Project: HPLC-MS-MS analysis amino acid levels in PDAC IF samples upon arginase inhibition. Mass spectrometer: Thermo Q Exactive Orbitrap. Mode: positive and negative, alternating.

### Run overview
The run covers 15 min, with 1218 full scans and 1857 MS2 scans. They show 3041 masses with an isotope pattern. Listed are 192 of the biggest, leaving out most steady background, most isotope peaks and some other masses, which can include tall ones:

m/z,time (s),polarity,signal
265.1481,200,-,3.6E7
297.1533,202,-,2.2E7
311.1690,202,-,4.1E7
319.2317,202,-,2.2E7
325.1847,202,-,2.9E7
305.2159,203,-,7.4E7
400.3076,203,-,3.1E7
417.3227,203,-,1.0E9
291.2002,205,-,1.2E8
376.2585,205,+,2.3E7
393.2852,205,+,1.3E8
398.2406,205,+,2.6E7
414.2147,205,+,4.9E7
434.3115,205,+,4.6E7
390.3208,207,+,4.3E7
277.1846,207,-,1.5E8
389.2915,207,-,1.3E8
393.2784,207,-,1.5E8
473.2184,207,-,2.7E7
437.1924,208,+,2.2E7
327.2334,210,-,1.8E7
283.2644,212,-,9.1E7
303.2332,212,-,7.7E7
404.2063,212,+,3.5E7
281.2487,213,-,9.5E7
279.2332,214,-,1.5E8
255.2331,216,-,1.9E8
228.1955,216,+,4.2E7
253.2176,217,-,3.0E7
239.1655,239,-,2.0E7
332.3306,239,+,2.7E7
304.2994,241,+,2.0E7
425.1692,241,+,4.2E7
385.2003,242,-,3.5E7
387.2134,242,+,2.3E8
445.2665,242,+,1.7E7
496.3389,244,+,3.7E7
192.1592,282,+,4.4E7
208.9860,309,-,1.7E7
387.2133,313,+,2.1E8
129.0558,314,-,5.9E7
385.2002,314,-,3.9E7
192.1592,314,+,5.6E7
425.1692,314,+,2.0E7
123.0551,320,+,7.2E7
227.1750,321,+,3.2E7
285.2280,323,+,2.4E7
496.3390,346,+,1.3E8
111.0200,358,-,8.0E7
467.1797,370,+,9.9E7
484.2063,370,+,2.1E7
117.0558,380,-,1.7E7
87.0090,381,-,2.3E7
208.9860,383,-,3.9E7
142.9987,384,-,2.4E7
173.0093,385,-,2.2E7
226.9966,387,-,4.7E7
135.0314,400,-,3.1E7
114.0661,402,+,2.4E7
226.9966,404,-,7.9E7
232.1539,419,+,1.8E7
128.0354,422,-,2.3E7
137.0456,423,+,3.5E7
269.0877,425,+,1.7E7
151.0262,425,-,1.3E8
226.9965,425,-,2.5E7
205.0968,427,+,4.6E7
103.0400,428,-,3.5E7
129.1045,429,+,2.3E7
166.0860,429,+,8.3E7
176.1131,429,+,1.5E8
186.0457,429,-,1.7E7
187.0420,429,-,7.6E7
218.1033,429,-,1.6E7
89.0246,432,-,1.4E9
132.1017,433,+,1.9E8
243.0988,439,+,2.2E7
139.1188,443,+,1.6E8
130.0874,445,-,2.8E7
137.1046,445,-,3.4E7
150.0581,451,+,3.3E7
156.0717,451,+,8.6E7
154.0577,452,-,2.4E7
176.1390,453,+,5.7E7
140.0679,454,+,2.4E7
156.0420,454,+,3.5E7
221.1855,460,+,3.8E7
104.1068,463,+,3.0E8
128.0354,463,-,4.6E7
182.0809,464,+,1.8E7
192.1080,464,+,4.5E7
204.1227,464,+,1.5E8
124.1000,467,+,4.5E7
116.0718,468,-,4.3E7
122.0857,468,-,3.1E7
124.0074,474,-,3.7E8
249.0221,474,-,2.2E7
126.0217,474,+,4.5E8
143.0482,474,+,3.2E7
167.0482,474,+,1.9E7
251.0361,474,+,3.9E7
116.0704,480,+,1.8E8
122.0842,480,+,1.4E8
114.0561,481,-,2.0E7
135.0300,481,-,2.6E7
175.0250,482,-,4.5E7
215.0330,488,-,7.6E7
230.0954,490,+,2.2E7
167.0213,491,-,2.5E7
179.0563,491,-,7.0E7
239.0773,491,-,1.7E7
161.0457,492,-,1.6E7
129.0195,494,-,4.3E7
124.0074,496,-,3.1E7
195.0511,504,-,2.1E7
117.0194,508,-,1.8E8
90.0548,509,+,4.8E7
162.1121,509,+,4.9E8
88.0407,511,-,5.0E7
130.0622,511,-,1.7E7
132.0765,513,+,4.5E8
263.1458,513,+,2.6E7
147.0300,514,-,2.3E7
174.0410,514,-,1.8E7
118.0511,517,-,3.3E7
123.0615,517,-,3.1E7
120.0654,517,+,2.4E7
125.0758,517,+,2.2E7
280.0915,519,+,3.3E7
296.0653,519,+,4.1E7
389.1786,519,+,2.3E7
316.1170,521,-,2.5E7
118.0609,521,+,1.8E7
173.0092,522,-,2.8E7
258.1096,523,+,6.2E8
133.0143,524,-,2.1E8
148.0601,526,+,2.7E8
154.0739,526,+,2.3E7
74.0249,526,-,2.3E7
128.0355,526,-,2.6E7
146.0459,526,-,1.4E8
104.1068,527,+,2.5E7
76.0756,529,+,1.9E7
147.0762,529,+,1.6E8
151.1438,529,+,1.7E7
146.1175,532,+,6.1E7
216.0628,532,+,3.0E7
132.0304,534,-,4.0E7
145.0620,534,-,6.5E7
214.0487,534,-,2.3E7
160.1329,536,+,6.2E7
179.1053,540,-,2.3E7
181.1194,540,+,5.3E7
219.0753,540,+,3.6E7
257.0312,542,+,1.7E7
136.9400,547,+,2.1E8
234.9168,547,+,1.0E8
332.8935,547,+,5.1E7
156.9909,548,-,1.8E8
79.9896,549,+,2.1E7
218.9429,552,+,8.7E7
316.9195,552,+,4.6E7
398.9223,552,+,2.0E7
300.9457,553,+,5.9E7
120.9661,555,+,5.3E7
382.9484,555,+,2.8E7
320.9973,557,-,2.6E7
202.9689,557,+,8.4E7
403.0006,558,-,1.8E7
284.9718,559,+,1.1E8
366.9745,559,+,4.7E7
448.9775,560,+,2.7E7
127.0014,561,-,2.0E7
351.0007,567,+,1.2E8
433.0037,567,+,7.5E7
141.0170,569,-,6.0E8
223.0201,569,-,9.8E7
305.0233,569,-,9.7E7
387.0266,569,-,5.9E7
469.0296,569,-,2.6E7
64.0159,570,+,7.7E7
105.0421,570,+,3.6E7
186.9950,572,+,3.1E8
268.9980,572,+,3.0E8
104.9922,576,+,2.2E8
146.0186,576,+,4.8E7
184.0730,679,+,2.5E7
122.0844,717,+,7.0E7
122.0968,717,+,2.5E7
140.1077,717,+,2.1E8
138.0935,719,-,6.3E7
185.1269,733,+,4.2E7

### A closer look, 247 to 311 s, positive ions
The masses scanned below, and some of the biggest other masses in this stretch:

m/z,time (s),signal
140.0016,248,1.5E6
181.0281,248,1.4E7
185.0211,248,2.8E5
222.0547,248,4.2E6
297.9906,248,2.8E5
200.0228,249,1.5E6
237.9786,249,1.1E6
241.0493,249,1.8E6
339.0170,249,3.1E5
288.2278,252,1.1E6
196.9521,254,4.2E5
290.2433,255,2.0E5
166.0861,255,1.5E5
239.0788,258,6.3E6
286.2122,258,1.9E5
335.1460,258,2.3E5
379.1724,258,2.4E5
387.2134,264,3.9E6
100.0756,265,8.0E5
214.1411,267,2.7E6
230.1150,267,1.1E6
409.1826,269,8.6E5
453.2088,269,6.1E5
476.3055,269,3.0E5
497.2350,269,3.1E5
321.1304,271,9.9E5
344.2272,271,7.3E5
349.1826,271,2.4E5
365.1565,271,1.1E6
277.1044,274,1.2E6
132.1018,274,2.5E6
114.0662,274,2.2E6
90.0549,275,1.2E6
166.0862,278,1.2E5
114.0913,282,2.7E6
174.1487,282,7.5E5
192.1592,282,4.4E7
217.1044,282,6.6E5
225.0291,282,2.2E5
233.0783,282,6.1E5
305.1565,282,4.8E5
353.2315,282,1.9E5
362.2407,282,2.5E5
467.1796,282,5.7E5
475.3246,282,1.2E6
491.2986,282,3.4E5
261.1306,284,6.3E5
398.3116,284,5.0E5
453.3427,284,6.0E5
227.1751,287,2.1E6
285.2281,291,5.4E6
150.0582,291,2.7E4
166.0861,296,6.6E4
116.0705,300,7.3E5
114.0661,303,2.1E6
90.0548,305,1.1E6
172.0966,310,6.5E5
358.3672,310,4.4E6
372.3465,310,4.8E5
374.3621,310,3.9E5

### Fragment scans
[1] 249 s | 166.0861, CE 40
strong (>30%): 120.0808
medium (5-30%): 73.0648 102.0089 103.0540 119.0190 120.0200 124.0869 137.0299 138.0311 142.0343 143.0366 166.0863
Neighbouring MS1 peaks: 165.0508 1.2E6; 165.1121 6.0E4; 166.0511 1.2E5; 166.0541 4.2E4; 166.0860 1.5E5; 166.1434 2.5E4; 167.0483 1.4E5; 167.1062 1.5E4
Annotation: Ion C9H12NO2+, likely [M+H]+ of C9H11NO2; structure open.
Chance of each structure for C9H11NO2 [M+H]+:
- Phenylalanine, NC(Cc1ccccc1)C(=O)O (35%)
- none of these (65%)
Assigned peaks:
- 73.0648: C4H9O+ (loss of C5H3NO)
- 103.0540: C8H7+ (loss of CH5NO2)
- 120.0200: C7H4O2+•
- 120.0808: C8H10N+ (loss of CH2O2)
- 166.0863: C9H12NO2+ (precursor)

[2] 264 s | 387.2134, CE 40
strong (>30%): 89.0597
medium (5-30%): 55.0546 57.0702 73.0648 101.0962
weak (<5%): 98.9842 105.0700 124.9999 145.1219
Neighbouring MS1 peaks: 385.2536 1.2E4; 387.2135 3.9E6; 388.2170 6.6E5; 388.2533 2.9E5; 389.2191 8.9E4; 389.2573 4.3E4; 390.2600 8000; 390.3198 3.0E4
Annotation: [M+H]+ of C16H35O8P; best candidate, uncertain: bis[2-(2-butoxyethoxy)ethyl] hydrogen phosphate, CCCCOCCOCCOP(=O)(O)OCCOCCOCCCC. Likely class: Organic phosphoric acids and derivatives.
Chance of each structure for C16H35O8P [M+H]+:
- bis[2-(2-butoxyethoxy)ethyl] hydrogen phosphate, CCCCOCCOCCOP(=O)(O)OCCOCCOCCCC (70%)
- none of these (30%)
Assigned peaks:
- 55.0546: C4H7+
- 57.0702: C4H9+
- 73.0648: C4H9O+
- 89.0597: C4H9O2+
- 98.9842: H4O4P+
- 101.0962: C6H13O+

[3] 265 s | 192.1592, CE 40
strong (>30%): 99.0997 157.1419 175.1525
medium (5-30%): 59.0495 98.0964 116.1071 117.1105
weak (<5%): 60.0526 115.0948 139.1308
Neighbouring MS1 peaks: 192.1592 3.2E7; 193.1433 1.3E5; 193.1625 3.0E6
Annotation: Ion formula C9H22NO3+; adduct and structure open. Some main peaks are unassigned, so the spectrum may be mixed.

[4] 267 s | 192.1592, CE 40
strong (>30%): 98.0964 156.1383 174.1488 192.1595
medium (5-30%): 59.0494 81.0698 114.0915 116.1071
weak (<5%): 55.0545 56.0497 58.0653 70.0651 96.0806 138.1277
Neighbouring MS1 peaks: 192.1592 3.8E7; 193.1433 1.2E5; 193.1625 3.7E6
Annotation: Putatively Triisopropanolamine (C9H21NO3, [M+H]+): C(C(C)O)N(CC(C)O)CC(C)O.
Assigned peaks:
- 59.0494: C3H7O+
- 81.0698: C6H9+
- 96.0806: C6H10N+
- 98.0964: C6H12N+
- 114.0915: C6H12NO+
- 116.1071: C6H14NO+ (loss of C3H8O2)
- 138.1277: C9H16N+ (loss of 3 H2O)
- 156.1383: C9H18NO+ (loss of 2 H2O)
- 174.1488: C9H20NO2+ (loss of H2O)
- 192.1595: C9H22NO3+ (precursor)

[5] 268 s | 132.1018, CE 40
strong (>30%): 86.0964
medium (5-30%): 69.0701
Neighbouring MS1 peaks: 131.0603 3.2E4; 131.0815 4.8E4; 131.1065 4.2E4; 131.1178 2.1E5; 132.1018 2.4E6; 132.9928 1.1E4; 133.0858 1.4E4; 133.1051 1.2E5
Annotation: Tentatively Isoleucine, CCC(C)C(N)C(=O)O or a related isomer (C6H13NO2, [M+H]+). Likely class: Carboxylic acids and derivatives.
Chance of each structure for C6H13NO2 [M+H]+:
- Isoleucine, CCC(C)C(N)C(=O)O (32%)
- Leucine, CC(C)CC(N)C(=O)O (9%)
- Norleucine, CCCCC(N)C(=O)O (3%)
- none of these (56%)
Assigned peaks:
- 69.0701: C5H9+ (loss of CH5NO2)
- 86.0964: C5H12N+ (loss of CH2O2)

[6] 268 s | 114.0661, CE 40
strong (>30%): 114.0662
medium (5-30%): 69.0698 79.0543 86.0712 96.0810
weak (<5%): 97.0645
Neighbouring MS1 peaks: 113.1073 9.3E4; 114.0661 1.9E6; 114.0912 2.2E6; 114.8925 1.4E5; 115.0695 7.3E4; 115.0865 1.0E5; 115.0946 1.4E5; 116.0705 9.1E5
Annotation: Ion formula C4H8N3O+; adduct and structure open. A better scan would help confirm this. The spectrum may be mixed.

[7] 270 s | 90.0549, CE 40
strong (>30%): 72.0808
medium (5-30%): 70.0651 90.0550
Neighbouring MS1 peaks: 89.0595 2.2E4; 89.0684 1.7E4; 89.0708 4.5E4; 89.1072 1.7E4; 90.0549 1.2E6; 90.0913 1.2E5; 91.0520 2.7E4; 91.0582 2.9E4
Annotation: Ion formula C3H8NO2+; adduct and structure open. Some main peaks are unassigned, so the spectrum may be mixed.

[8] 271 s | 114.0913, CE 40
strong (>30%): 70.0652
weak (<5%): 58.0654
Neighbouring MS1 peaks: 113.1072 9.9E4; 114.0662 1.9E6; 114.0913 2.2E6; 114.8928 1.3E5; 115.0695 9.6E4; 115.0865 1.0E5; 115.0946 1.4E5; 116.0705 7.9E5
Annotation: Ion C6H12NO+, likely [M+H]+ of C6H11NO; structure open.
Chance of each structure for C6H11NO [M+H]+:
- 2,4,5-trimethyl-2,5-dihydro-1,3-oxazole, CC1=NC(C)OC1C (34%)
- none of these (66%)
Assigned peaks:
- 70.0652: C4H8N+ (loss of C2H4O)

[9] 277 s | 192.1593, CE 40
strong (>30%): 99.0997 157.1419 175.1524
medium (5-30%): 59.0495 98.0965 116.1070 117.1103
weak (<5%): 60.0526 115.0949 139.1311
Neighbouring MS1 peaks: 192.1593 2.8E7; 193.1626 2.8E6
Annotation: Ion formula C9H22NO3+; adduct and structure open. Some main peaks are unassigned, so the spectrum may be mixed.

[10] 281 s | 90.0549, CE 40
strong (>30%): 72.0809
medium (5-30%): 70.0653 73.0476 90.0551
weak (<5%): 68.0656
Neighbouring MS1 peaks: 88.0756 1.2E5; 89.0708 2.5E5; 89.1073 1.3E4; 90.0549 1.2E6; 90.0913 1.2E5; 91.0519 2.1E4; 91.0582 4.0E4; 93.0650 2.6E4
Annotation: Tentative composition C3H8NO2+. Some main peaks are unassigned, so the spectrum may be mixed.

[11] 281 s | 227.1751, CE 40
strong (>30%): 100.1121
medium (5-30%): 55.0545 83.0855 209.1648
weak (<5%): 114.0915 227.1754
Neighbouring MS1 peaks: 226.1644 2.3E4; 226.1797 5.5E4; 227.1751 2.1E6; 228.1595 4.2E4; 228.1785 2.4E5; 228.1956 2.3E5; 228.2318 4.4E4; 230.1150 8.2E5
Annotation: [M+H]+ of C12H22N2O2; best candidate, uncertain: 1,8-diazacyclotetradecane-2,7-dione, O=C1CCCCC(=O)NCCCCCCN1.
Chance of each structure for C12H22N2O2 [M+H]+:
- 1,8-diazacyclotetradecane-2,7-dione, O=C1CCCCC(=O)NCCCCCCN1 (64%)
- none of these (36%)
Assigned peaks:
- 55.0545: C4H7+
- 83.0855: C6H11+
- 100.1121: C6H14N+
- 209.1648: C12H21N2O+ (loss of H2O)
- 227.1754: C12H23N2O2+ (precursor)

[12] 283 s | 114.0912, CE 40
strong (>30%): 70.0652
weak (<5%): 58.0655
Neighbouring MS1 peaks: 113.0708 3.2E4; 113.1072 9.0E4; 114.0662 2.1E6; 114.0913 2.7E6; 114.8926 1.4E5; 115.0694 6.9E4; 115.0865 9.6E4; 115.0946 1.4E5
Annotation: Ion C6H12NO+, likely [M+H]+ of C6H11NO; structure open.
Chance of each structure for C6H11NO [M+H]+:
- 2,4,5-trimethyl-2,5-dihydro-1,3-oxazole, CC1=NC(C)OC1C (34%)
- none of these (66%)
Assigned peaks:
- 58.0655: C3H8N+ (loss of C3H4O)
- 70.0652: C4H8N+ (loss of C2H4O)

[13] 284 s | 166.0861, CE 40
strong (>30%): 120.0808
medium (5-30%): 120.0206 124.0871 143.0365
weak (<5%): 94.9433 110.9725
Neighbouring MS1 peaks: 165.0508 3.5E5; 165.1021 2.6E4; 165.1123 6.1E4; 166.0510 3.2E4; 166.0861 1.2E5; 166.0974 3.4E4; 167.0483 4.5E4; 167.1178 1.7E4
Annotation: [M+H]+ of C9H11NO2, probably Phenylalanine, NC(Cc1ccccc1)C(=O)O. Likely class: Carboxylic acids and derivatives.
Chance of each structure for C9H11NO2 [M+H]+:
- Phenylalanine, NC(Cc1ccccc1)C(=O)O (71%)
- none of these (29%)
Assigned peaks:
- 120.0808: C8H10N+ phenylalanine immonium

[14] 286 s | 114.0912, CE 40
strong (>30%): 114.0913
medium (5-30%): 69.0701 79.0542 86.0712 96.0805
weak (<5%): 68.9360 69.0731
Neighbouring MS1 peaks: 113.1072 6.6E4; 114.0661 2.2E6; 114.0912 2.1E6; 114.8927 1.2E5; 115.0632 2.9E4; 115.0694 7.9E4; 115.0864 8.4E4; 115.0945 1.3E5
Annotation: Ion formula C6H12NO+; adduct and structure open. The spectrum may be mixed.
Assigned peaks:
- 69.0701: C5H9+ (loss of CH3NO)
- 79.0542: C6H7+ (loss of H2O + NH3)
- 96.0805: C6H10N+ (loss of H2O)
- 114.0913: C6H12NO+ (precursor)

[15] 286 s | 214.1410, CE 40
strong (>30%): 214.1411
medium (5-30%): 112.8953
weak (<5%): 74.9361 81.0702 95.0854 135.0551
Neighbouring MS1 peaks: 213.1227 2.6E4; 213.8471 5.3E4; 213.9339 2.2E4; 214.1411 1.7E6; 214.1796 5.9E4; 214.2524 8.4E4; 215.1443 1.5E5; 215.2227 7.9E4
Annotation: Ion formula C9H21NNaO3+; adduct and structure open. This ion alone may not settle the call.

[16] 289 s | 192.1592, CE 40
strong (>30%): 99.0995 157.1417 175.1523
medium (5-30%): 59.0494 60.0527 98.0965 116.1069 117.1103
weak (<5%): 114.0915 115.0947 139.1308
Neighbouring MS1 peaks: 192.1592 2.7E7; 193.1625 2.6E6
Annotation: Ion formula C9H22NO3+; adduct and structure open. Some main peaks are unassigned, so the spectrum may be mixed.

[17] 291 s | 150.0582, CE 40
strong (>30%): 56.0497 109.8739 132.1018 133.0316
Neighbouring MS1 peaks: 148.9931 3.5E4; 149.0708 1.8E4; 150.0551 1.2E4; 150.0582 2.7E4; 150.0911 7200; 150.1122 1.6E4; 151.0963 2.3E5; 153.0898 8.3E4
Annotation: Ion C5H12NO2S+, likely [M+H]+ of C5H11NO2S; structure open. The spectrum may be mixed.
Chance of each structure for C5H11NO2S [M+H]+:
- Methionine, CSCCC(N)C(=O)O (48%)
- S-Ethyl-cysteine, CCSCC(N)C(=O)O (7%)
- (2-methylsulfonylcyclopropyl)methanamine, CS(=O)(=O)C1CC1CN (7%)
- none of these (38%)
Assigned peaks:
- 56.0497: C3H6N+ (loss of C2H6O2S)
- 133.0316: C5H9O2S+ (loss of NH3)

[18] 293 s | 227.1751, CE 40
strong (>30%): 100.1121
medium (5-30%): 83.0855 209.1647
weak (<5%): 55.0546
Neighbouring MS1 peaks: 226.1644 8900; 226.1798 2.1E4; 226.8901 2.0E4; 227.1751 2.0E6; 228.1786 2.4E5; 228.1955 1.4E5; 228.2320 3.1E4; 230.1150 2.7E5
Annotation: [M+H]+ of C12H22N2O2; best candidate, uncertain: 1,8-diazacyclotetradecane-2,7-dione, O=C1CCCCC(=O)NCCCCCCN1.
Chance of each structure for C12H22N2O2 [M+H]+:
- 1,8-diazacyclotetradecane-2,7-dione, O=C1CCCCC(=O)NCCCCCCN1 (64%)
- none of these (36%)
Assigned peaks:
- 55.0546: C4H7+
- 83.0855: C6H11+
- 100.1121: C6H14N+
- 209.1647: C12H21N2O+ (loss of H2O)

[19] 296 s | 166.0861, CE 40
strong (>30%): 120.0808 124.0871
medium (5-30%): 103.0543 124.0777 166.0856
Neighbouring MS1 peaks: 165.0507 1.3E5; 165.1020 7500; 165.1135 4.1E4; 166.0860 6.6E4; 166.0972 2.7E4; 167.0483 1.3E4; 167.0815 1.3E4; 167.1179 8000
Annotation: Ion C9H12NO2+, likely [M+H]+ of C9H11NO2; structure open.
Chance of each structure for C9H11NO2 [M+H]+:
- Phenylalanine, NC(Cc1ccccc1)C(=O)O (36%)
- none of these (64%)
Assigned peaks:
- 103.0543: C8H7+ (loss of CH5NO2)
- 120.0808: C8H10N+ (loss of CH2O2)
- 166.0856: C9H12NO2+ (precursor)

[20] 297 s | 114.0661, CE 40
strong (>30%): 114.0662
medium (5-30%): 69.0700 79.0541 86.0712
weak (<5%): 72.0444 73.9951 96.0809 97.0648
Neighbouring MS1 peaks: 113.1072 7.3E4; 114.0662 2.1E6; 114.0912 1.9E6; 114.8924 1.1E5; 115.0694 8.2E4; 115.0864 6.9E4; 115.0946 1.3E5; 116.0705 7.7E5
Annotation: [M+H]+ of C4H7N3O; best candidate, uncertain: Creatinine, CN1CC(=O)NC1=N.

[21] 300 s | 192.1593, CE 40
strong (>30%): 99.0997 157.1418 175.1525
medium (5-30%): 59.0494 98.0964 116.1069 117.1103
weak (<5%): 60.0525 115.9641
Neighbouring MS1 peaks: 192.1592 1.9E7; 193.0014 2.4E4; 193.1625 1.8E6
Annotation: Ion formula C9H22NO3+; adduct and structure open. Some main peaks are unassigned, so the spectrum may be mixed.

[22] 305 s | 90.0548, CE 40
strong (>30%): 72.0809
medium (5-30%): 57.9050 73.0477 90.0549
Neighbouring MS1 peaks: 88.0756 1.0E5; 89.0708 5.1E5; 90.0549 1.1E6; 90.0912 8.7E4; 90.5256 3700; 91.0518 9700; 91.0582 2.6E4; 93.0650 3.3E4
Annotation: Tentative composition C3H8NO2+. Some main peaks are unassigned, so the spectrum may be mixed.

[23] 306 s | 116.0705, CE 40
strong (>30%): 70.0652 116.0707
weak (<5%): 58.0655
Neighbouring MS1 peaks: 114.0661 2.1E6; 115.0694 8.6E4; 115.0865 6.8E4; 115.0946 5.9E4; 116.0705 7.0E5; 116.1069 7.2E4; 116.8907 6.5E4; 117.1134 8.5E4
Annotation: Ion C5H10NO2+, likely [M+H]+ of C5H9NO2; structure open. Likely class: Carboxylic acids and derivatives.
Chance of each structure for C5H9NO2 [M+H]+:
- Proline, O=C(O)C1CCCN1 (36%)
- none of these (64%)
Assigned peaks:
- 70.0652: C4H8N+ (loss of CH2O2)
- 116.0707: C5H10NO2+ (precursor)

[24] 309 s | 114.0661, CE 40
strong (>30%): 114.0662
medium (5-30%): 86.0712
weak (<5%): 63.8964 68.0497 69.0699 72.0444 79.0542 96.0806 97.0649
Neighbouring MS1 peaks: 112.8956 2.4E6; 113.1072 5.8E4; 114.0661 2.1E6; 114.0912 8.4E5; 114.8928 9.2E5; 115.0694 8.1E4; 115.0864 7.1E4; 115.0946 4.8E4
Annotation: [M+H]+ of C4H7N3O, probably Creatinine, CN1CC(=O)NC1=N.
Chance of each structure:
- Creatinine, CN1CC(=O)NC1=N as [M+H]+ (74%)
- Creatine, CN(CC(=O)O)C(=N)N as [M+H-H2O]+ (5%)
- none of these (21%)
Assigned peaks:
- 72.0444: C3H6NO+ (loss of CH2N2)
- 86.0712: C3H8N3+ (loss of CO)
- 114.0662: C4H8N3O+ (precursor)

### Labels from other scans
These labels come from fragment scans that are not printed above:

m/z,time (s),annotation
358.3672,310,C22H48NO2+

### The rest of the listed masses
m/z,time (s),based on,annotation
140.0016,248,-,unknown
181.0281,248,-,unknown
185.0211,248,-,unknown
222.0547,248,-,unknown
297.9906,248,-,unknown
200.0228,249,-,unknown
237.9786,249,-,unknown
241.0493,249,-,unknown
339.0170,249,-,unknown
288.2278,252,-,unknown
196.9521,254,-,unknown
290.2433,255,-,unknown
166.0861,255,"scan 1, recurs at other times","probably C9H11NO2 [M+H]+ (perhaps background, or a peak's tail)"
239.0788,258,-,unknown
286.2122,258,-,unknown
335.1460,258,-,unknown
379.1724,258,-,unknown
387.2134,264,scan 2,"tentatively bis[2-(2-butoxyethoxy)ethyl] hydrogen phosphate, C16H35O8P [M+H]+, usually a lab contaminant"
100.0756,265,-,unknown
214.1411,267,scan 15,probably C9H21NNaO3+
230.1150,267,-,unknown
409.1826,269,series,"likely a PEG-type polymer or detergent, in a series 44.026 Da apart in neutral mass"
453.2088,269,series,"likely a PEG-type polymer or detergent, in a series 44.026 Da apart in neutral mass"
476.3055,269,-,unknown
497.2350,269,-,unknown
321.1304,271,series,"likely a PEG-type polymer or detergent, in a series 44.026 Da apart in neutral mass"
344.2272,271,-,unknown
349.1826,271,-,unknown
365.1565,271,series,"likely a PEG-type polymer or detergent, in a series 44.026 Da apart in neutral mass"
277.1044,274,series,"likely a PEG-type polymer or detergent, in a series 44.026 Da apart in neutral mass"
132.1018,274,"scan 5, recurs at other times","tentatively Isoleucine or an isomer, C6H13NO2 [M+H]+ (perhaps background, or a peak's tail)"
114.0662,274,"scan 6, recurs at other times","probably C4H8N3O+ (the spectrum may be mixed) (perhaps background, or a peak's tail)"
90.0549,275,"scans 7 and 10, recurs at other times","probably C3H8NO2+ (the spectrum may be mixed) (perhaps background, or a peak's tail)"
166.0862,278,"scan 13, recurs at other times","likely Phenylalanine, C9H11NO2 [M+H]+ (perhaps background, or a peak's tail)"
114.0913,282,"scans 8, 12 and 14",probably C6H11NO [M+H]+
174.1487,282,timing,"probably [M+H-H2O]+ of the molecule that gives 192.1592 (putatively Triisopropanolamine), usually a lab contaminant"
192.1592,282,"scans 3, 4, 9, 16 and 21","putatively Triisopropanolamine, C9H21NO3 [M+H]+, usually a lab contaminant"
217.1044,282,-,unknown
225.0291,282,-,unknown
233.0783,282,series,"likely a PEG-type polymer or detergent, in a series 44.026 Da apart in neutral mass"
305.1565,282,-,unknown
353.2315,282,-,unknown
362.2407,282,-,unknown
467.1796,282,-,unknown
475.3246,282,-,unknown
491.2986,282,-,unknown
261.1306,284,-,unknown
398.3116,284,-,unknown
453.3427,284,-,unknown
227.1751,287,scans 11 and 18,"tentatively 1,8-diazacyclotetradecane-2,7-dione, C12H22N2O2 [M+H]+, usually a lab contaminant"
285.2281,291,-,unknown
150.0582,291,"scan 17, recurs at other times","probably C5H11NO2S [M+H]+ (the spectrum may be mixed) (perhaps background, or a peak's tail)"
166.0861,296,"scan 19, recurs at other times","probably C9H11NO2 [M+H]+ (perhaps background, or a peak's tail)"
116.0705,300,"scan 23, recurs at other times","probably C5H9NO2 [M+H]+ (perhaps background, or a peak's tail)"
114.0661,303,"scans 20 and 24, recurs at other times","likely Creatinine, C4H7N3O [M+H]+ (perhaps background, or a peak's tail)"
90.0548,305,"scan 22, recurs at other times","tentatively C3H8NO2+ (the spectrum may be mixed) (perhaps background, or a peak's tail)"
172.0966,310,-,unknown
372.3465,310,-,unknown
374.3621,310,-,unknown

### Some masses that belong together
- At 282 s, 2 masses probably come from one molecule, putatively Triisopropanolamine (C9H21NO3), usually a lab contaminant: 192.1592 [M+H]+ and 174.1487 [M+H-H2O]+.